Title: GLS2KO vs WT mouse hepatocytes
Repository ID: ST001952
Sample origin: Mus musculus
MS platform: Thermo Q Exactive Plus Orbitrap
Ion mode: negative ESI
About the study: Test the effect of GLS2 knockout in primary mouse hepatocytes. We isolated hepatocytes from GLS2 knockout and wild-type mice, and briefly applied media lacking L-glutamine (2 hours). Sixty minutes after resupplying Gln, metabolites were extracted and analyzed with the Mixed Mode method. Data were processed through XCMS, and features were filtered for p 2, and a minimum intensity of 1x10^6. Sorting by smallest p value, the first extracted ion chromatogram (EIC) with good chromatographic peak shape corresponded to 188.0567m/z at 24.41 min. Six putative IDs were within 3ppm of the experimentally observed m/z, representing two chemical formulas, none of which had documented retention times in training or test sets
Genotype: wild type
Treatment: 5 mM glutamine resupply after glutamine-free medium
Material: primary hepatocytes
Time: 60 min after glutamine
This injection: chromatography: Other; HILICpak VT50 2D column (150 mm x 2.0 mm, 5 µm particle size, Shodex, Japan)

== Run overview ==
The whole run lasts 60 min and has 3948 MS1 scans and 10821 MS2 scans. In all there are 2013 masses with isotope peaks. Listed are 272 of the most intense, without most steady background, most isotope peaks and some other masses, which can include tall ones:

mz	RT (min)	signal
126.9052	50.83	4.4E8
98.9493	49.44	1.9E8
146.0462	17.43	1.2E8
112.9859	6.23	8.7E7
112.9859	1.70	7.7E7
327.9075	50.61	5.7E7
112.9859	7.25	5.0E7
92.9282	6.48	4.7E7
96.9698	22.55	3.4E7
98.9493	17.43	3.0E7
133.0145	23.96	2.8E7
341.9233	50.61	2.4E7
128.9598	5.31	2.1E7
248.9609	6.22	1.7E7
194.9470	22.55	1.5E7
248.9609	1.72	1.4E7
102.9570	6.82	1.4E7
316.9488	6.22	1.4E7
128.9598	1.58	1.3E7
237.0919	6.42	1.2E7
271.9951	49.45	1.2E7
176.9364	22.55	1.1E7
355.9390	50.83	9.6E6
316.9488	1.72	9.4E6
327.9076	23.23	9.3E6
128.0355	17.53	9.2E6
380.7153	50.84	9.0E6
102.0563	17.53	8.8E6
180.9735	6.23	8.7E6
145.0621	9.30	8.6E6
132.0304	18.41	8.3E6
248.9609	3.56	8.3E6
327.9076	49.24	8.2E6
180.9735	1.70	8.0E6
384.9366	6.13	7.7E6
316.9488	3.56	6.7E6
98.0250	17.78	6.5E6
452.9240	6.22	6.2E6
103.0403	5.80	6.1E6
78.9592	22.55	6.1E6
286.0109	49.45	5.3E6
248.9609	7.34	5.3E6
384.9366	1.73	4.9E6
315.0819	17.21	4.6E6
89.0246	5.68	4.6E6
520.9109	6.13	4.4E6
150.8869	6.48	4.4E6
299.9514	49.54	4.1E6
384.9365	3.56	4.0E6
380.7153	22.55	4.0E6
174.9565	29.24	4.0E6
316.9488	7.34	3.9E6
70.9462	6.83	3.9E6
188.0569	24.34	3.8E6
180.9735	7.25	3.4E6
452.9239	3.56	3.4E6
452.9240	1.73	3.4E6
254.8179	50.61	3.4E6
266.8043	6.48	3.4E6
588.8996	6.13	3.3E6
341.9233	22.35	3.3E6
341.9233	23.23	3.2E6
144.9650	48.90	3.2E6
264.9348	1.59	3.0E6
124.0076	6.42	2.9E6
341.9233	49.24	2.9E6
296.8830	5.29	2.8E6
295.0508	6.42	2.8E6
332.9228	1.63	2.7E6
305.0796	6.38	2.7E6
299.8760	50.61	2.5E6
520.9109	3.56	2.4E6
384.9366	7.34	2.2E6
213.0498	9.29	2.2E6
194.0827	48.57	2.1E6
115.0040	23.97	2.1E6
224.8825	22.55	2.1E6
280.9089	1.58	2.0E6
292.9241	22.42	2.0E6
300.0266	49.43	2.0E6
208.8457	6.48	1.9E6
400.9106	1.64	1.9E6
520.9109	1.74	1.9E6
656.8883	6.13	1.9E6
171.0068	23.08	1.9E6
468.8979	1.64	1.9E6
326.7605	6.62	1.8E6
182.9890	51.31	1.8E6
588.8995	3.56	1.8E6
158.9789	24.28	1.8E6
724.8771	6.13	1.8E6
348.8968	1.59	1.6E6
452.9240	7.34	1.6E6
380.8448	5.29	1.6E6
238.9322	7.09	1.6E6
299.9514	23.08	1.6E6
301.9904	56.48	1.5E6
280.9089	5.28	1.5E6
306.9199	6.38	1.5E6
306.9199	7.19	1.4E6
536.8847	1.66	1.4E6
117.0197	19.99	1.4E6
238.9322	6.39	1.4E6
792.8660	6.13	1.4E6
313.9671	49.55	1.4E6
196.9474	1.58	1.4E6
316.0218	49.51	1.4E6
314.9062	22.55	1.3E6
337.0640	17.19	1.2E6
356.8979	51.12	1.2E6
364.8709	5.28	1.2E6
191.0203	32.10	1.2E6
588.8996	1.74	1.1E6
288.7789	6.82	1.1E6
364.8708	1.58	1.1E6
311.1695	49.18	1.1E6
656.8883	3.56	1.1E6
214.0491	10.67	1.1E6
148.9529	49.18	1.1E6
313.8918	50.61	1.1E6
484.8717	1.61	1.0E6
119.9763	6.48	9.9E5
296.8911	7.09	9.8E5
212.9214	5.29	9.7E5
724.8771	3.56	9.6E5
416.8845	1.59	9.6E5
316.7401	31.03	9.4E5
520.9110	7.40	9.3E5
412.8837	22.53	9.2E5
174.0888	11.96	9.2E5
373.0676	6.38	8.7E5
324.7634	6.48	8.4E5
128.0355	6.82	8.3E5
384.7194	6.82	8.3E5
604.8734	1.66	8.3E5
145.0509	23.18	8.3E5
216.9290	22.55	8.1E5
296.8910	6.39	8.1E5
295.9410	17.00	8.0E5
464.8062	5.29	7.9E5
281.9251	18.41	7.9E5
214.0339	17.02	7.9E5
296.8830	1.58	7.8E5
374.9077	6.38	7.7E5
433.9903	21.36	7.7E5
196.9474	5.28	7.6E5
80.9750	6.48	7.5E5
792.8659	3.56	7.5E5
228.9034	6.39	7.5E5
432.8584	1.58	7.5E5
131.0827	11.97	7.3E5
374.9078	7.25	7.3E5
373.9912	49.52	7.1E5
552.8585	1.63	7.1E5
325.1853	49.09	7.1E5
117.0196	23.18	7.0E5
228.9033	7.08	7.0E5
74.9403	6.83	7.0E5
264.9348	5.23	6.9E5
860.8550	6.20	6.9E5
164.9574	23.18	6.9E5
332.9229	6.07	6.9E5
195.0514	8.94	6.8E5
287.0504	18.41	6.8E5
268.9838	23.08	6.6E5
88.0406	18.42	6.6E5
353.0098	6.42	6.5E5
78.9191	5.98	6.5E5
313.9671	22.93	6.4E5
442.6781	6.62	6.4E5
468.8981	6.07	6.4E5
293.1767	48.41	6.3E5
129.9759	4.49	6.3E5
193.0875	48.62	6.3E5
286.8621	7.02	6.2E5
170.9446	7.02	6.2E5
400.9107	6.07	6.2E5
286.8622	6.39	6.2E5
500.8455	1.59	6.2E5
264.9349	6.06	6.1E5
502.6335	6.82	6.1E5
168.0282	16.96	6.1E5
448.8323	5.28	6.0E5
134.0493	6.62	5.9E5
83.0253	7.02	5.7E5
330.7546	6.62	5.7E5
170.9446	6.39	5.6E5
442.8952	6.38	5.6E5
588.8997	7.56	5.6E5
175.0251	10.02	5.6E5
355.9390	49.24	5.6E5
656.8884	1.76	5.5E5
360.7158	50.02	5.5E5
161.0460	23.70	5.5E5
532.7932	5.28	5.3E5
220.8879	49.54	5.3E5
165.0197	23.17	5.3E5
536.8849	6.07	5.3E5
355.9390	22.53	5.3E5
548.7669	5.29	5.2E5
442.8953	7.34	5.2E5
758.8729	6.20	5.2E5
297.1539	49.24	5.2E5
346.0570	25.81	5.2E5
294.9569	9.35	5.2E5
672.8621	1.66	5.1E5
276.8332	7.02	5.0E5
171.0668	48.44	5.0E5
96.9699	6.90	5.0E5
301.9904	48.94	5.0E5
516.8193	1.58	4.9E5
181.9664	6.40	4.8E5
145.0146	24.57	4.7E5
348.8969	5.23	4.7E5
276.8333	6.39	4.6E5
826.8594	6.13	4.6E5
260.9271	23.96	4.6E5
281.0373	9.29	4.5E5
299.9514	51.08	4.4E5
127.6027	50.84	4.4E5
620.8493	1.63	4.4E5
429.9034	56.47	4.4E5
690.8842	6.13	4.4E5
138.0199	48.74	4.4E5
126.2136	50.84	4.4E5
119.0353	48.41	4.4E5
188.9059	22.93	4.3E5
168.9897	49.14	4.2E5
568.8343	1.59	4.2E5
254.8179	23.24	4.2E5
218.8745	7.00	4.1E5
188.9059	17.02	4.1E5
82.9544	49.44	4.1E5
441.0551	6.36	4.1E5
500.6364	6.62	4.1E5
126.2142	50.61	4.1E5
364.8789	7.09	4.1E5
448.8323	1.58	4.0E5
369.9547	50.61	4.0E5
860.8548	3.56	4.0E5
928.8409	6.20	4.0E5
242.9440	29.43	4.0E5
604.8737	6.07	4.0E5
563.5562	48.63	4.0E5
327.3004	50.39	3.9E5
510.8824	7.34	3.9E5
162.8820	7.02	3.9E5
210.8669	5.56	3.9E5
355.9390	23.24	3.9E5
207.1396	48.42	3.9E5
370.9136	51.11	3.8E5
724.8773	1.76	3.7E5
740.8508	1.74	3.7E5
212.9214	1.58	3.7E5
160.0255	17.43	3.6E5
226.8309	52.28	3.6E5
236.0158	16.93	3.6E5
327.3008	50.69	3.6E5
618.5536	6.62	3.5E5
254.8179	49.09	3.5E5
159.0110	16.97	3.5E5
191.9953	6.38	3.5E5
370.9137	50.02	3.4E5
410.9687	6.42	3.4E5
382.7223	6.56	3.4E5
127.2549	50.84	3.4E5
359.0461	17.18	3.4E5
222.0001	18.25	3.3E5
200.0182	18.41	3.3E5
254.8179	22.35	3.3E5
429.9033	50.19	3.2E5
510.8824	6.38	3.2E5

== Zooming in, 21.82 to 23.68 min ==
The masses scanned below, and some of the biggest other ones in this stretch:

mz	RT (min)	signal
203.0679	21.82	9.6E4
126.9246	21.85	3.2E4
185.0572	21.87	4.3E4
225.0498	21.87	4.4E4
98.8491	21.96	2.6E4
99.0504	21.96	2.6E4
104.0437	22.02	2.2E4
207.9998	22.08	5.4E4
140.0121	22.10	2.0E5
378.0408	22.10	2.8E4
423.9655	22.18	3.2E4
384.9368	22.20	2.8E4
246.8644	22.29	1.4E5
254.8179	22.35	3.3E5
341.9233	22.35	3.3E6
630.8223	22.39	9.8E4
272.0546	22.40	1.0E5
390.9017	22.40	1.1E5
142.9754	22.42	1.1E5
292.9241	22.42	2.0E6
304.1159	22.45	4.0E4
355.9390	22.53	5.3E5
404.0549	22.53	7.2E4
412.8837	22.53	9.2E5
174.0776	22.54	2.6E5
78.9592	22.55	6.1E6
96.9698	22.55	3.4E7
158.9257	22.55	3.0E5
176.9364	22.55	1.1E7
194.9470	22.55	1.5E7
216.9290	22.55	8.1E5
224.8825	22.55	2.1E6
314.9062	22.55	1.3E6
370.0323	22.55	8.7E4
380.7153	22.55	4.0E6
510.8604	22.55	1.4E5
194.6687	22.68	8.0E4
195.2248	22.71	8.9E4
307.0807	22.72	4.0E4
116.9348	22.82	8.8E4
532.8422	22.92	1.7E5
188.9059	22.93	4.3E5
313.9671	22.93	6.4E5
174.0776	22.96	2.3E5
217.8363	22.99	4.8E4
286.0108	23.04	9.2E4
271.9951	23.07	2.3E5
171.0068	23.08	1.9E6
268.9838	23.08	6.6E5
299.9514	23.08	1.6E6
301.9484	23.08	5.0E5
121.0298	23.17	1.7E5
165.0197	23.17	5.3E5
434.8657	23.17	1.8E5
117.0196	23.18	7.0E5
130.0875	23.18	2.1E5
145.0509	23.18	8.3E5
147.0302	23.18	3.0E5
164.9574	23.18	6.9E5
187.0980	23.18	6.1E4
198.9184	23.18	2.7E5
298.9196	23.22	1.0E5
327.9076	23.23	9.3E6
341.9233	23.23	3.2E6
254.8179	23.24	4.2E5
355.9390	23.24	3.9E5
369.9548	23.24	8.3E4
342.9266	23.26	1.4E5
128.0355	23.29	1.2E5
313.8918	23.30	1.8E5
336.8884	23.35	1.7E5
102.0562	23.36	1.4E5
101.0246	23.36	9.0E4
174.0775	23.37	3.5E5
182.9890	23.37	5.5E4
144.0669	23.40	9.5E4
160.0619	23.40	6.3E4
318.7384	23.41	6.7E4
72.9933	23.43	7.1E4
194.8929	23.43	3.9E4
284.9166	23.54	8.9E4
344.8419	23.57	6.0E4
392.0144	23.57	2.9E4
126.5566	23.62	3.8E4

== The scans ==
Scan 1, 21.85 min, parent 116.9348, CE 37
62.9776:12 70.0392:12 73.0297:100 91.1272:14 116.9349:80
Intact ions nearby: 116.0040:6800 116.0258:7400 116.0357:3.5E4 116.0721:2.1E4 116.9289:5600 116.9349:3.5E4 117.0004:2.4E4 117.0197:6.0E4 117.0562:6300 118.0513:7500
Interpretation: Tentative composition C3H2Br-. Some main peaks are unassigned, so the spectrum may be mixed. The spectrum may be mixed.

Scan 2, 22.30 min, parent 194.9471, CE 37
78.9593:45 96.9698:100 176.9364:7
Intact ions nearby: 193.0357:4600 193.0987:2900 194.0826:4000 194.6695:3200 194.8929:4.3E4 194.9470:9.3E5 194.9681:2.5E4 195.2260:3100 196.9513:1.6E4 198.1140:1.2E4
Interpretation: Likely inorganic or metal-containing ion.

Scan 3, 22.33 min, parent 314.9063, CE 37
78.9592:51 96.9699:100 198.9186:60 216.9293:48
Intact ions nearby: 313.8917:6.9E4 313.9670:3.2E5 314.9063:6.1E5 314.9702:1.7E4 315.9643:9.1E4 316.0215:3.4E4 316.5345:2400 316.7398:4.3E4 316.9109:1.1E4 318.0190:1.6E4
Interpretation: Likely inorganic or metal-containing ion.

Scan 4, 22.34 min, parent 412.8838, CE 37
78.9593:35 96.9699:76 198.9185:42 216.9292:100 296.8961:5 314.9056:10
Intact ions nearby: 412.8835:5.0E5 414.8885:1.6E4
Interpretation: Likely inorganic or metal-containing ion.

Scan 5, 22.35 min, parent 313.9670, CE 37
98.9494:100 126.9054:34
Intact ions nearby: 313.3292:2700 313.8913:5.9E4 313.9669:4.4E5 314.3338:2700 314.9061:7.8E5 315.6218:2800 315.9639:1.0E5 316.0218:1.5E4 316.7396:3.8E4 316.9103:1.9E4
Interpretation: Likely inorganic or metal-containing ion.

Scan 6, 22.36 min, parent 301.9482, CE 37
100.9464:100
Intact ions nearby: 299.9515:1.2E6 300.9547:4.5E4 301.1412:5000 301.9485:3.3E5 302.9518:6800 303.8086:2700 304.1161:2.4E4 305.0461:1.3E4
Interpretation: Likely inorganic or metal-containing ion.

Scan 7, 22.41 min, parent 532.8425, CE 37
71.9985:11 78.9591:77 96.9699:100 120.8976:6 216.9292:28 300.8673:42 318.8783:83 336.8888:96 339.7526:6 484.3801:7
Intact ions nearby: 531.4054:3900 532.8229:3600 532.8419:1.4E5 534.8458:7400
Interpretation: Likely inorganic or metal-containing ion.

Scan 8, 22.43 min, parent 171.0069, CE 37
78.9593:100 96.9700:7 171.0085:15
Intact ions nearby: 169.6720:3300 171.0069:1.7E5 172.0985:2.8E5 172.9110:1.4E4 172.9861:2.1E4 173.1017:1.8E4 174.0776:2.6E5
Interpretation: Ion C3H8O6P-, likely [M-H]- of C3H9O6P; structure open.
Chance of each structure for C3H9O6P [M-H]-: Glycerol 3-phosphate, O=P(O)(O)OCC(O)CO (27%); Glycerol 2-phosphate, O=P(O)(O)OC(CO)CO (23%); something else (50%)
Annotated peaks: 78.9593 = O3P-; 96.9700 = H2O4P-; 171.0085 = precursor

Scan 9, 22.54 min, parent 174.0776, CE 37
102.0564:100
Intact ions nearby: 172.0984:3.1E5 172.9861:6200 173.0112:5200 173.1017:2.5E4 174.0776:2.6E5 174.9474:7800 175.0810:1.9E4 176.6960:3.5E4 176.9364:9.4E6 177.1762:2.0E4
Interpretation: Ion C7H12NO4-, likely [M-H]- of C7H13NO4; structure open. Class: Carboxylic acids and derivatives.
Annotated peaks: 102.0564 = C4H8NO2-

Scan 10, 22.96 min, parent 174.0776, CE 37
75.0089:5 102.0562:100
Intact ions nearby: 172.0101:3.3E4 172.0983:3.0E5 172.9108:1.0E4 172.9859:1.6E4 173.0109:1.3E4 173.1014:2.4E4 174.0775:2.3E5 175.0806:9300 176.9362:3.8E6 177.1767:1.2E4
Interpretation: Ion C7H12NO4-, likely [M-H]- of C7H13NO4; structure open. Class: Carboxylic acids and derivatives.
Annotated peaks: 75.0089 = C2H3O3-; 102.0562 = C4H8NO2-

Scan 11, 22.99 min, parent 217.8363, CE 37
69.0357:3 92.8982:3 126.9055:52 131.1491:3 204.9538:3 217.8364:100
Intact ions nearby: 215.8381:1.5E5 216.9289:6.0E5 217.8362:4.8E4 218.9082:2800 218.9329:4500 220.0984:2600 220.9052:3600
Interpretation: Likely inorganic or metal-containing ion.

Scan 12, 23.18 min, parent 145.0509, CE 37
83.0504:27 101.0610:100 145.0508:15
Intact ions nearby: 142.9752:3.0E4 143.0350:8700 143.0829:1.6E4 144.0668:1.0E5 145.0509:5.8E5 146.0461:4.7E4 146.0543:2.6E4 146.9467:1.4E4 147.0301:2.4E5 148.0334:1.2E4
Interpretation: Ion formula C6H9O4-; adduct and structure open.
Annotated peaks: 83.0504 = C5H7O-; 101.0610 = C5H9O2-; 145.0508 = precursor

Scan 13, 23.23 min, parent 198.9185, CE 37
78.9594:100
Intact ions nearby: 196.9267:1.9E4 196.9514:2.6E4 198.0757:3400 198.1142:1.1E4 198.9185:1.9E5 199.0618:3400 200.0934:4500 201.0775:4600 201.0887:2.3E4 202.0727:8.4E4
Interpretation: Likely inorganic or metal-containing ion.

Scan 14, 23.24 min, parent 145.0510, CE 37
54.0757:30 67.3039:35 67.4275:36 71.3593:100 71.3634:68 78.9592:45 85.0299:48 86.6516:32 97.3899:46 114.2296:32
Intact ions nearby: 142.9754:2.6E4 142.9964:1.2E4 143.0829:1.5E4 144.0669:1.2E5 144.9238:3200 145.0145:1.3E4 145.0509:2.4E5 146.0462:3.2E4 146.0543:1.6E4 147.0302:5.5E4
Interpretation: Ion formula C6H9O4-; adduct and structure open. Some main peaks are unassigned, so the spectrum may be mixed.

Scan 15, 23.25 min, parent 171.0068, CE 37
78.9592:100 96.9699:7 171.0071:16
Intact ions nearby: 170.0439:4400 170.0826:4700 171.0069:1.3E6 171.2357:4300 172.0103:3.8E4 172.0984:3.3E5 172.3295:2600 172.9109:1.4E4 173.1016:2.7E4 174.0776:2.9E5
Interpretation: Ion C3H8O6P-, likely [M-H]- of C3H9O6P; structure open.
Chance of each structure for C3H9O6P [M-H]-: Glycerol 3-phosphate, O=P(O)(O)OCC(O)CO (27%); Glycerol 2-phosphate, O=P(O)(O)OC(CO)CO (23%); something else (50%)
Annotated peaks: 78.9592 = O3P-; 96.9699 = H2O4P-; 171.0071 = precursor

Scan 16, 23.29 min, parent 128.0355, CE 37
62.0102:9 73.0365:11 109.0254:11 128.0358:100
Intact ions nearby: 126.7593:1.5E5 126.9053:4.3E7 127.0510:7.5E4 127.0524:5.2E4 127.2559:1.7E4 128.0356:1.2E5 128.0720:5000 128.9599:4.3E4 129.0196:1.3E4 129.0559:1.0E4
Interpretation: Tentative composition C5H6NO3-.

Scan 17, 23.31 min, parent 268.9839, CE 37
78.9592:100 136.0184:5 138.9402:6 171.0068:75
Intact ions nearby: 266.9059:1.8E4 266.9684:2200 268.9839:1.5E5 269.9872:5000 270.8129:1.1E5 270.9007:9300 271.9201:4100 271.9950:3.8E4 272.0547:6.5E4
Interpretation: Tentative composition C3H11O10P2-.
Annotated peaks: 78.9592 = O3P-; 171.0068 = C3H8O6P-

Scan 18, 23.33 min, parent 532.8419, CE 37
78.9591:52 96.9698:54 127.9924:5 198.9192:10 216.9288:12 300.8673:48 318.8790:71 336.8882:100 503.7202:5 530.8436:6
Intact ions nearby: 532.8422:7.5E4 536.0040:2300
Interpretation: Likely inorganic or metal-containing ion.

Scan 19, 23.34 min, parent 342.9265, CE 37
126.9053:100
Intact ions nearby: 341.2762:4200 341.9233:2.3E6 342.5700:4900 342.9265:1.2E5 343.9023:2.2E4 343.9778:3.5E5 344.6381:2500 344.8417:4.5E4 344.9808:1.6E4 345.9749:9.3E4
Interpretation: Likely inorganic or metal-containing ion.

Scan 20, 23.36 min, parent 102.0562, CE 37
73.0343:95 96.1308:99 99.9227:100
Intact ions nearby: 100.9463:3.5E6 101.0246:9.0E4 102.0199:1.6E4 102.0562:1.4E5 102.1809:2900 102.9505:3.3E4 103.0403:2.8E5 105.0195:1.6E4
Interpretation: Ion C4H8NO2-, likely [M-H]- of C4H9NO2; structure open. Some main peaks are unassigned, so the spectrum may be mixed.

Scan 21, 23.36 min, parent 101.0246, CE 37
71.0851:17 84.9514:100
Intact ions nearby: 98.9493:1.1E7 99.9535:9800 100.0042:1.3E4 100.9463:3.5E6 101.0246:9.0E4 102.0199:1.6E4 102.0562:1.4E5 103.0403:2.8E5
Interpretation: Ion C4H5O3-, likely [M-H]- of C4H6O3; structure open. The spectrum may be mixed.

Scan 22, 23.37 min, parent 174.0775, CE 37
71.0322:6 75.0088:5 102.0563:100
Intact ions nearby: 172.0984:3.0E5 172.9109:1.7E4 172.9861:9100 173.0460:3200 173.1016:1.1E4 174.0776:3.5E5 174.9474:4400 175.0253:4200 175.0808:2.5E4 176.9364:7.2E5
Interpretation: Ion C7H12NO4-, likely [M-H]- of C7H13NO4; structure open.
Annotated peaks: 75.0088 = C2H3O3-; 102.0563 = C4H8NO2-

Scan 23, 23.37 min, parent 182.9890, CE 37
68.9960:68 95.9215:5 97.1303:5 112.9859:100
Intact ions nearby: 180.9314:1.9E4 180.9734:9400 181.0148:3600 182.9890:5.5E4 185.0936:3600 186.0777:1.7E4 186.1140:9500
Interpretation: Ion formula C3HF6O2-; adduct and structure open. Class: Organooxygen compounds.
Annotated peaks: 68.9960 = CF3-; 112.9859 = C2F3O2-

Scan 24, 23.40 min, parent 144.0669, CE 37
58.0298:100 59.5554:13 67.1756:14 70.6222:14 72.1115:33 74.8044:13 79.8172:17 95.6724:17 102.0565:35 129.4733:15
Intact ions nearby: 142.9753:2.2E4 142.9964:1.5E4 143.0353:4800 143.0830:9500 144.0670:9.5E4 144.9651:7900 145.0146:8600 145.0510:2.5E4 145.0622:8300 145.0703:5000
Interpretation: Tentatively 4-acetamidobutanoate, CC(=O)NCCCC(=O)O (C6H11NO3, [M-H]-). Some main peaks are unassigned, so the spectrum may be mixed.

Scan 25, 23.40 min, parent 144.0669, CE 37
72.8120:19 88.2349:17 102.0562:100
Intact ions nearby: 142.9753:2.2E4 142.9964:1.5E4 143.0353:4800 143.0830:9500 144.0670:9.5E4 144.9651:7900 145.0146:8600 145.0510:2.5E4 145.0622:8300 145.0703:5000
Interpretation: Tentatively 4-acetamidobutanoate, CC(=O)NCCCC(=O)O (C6H11NO3, [M-H]-). Class: Carboxylic acids and derivatives. A better scan would help confirm this.
Chance of each structure for C6H11NO3 [M-H]-: 4-acetamidobutanoate, CC(=O)NCCCC(=O)O (64%); 2-acetamidobutanoic acid, CCC(NC(C)=O)C(=O)O (3%); 3-acetamidobutanoic acid, CC(=O)NC(C)CC(=O)O (3%); something else (30%)
Annotated peaks: 102.0562 = C4H8NO2-

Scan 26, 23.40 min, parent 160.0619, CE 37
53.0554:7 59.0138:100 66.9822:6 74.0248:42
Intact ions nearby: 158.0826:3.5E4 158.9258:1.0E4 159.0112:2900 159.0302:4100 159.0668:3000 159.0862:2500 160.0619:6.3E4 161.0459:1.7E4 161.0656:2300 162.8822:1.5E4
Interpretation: Ion formula C6H10NO4-; adduct and structure open.
Annotated peaks: 59.0138 = C2H3O2-; 74.0248 = C2H4NO2-

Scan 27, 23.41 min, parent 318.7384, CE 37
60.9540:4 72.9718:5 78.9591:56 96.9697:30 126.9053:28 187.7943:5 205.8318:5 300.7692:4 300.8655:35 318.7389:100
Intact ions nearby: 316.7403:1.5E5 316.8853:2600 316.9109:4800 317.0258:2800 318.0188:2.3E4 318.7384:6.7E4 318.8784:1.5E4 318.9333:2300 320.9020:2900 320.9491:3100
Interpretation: Likely inorganic or metal-containing ion.

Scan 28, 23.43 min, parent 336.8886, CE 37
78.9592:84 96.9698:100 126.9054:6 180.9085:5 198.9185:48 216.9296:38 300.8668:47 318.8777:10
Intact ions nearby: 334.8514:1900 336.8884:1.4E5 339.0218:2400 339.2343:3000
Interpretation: Likely inorganic or metal-containing ion.

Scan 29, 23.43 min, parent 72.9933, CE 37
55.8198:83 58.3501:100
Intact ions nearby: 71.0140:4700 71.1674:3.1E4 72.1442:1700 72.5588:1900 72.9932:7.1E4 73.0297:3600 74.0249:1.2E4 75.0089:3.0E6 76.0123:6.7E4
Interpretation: Tentative composition C2HO3-. Possibly formed in the source. Some main peaks are unassigned, so the spectrum may be mixed.

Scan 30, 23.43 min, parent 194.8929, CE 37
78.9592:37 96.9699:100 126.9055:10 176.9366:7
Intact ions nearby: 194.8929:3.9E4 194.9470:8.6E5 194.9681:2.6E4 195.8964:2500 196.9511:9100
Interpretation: Likely inorganic or metal-containing ion. The spectrum may be mixed.

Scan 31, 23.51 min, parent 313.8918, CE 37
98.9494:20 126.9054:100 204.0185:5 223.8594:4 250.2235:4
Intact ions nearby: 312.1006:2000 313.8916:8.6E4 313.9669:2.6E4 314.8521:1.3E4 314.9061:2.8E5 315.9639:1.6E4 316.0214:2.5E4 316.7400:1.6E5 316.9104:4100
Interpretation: Likely inorganic or metal-containing ion.

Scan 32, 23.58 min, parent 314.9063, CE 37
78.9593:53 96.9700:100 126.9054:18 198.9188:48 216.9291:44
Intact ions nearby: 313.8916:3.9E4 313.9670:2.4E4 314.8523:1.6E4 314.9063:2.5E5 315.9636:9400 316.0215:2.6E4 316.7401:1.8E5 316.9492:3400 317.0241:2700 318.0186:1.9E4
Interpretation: Likely inorganic or metal-containing ion.

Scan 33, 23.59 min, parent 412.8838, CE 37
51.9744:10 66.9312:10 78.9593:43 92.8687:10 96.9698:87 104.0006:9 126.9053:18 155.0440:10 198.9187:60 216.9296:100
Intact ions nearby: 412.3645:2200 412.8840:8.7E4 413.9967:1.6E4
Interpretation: Likely inorganic or metal-containing ion.

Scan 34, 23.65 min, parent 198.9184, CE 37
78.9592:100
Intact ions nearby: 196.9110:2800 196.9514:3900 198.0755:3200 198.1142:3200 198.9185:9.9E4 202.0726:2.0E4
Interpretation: Likely inorganic or metal-containing ion.

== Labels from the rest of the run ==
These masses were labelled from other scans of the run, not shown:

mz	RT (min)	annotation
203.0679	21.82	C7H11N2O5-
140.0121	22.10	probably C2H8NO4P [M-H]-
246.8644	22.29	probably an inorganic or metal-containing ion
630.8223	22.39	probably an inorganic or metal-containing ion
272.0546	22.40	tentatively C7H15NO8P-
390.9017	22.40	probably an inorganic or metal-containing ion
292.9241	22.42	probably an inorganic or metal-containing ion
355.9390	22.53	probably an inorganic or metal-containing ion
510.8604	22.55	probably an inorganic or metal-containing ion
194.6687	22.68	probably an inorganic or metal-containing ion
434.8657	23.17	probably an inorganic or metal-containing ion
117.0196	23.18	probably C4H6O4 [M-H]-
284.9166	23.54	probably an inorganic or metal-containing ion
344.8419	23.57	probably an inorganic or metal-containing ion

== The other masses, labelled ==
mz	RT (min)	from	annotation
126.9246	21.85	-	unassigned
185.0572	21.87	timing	probably [M-H-H2O]- of the molecule that gives 203.0679 (C7H12N2O5)
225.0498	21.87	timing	probably [M+Na-2H]- of the molecule that gives 203.0679 (C7H12N2O5)
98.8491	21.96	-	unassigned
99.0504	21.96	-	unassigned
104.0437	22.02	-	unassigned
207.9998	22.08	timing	probably [M-H+HCOONa]- of the molecule that gives 140.0121 (C2H8NO4P)
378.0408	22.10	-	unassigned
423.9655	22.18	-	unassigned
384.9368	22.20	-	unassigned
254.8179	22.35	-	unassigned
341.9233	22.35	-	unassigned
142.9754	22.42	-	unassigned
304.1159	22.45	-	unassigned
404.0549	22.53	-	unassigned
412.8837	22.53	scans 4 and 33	probably an inorganic or metal-containing ion
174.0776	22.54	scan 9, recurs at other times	probably C7H13NO4 [M-H]- (perhaps background, or a peak's tail)
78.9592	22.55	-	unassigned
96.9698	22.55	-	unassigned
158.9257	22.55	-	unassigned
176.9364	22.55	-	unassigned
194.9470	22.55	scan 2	probably an inorganic or metal-containing ion
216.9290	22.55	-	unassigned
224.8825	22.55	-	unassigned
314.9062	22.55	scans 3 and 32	probably an inorganic or metal-containing ion
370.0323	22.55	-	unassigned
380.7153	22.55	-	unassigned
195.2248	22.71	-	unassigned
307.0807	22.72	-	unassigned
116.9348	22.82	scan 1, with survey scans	probably an isotope peak of 114.9365, and not the ion that its scan alone suggests
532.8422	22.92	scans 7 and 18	probably an inorganic or metal-containing ion
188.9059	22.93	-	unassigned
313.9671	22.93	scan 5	probably an inorganic or metal-containing ion
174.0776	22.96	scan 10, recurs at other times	probably C7H13NO4 [M-H]- (perhaps background, or a peak's tail)
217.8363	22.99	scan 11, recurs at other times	probably an inorganic or metal-containing ion (perhaps background, or a peak's tail)
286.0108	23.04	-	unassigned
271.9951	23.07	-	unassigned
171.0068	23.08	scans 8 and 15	probably C3H9O6P [M-H]-
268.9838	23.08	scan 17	tentatively C3H11O10P2-
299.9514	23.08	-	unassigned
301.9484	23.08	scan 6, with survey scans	probably an isotope peak of 299.9514
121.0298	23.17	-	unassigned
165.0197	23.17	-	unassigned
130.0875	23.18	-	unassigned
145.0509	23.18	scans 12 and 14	C6H9O4-
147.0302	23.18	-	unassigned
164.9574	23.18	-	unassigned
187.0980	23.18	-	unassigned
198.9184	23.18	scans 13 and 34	probably an inorganic or metal-containing ion
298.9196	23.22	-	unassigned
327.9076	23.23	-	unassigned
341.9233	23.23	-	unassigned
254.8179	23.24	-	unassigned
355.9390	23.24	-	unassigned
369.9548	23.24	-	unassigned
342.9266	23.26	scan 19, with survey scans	probably an isotope peak of 341.9233
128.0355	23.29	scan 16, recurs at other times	tentatively C5H6NO3- (perhaps background, or a peak's tail)
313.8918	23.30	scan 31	probably an inorganic or metal-containing ion
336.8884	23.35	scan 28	probably an inorganic or metal-containing ion
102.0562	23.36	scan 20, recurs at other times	probably C4H9NO2 [M-H]- (the spectrum may be mixed) (perhaps background, or a peak's tail)
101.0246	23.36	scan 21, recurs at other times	probably C4H6O3 [M-H]- (the spectrum may be mixed) (perhaps background, or a peak's tail)
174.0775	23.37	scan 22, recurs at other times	probably C7H13NO4 [M-H]- (perhaps background, or a peak's tail)
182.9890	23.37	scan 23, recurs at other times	C3HF6O2- (perhaps background, or a peak's tail)
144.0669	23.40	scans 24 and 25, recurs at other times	tentatively 4-acetamidobutanoate, C6H11NO3 [M-H]- (the spectrum may be mixed) (perhaps background, or a peak's tail)
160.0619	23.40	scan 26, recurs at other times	C6H10NO4- (perhaps background, or a peak's tail)
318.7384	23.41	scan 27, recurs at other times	probably an inorganic or metal-containing ion (perhaps background, or a peak's tail)
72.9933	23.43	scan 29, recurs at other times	tentatively C2HO3- (the spectrum may be mixed) (perhaps background, or a peak's tail)
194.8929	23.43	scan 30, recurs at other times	probably an inorganic or metal-containing ion (perhaps background, or a peak's tail)
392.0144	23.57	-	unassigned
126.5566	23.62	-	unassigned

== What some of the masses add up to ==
- At 21.82 min, 3 masses probably come from one molecule, C7H12N2O5: 203.0679 [M-H]-, 225.0498 [M+Na-2H]- and 185.0572 [M-H-H2O]-.
- At 22.10 min, 2 masses probably come from one molecule, C2H8NO4P: 140.0121 [M-H]- and 207.9998 [M-H+HCOONa]-.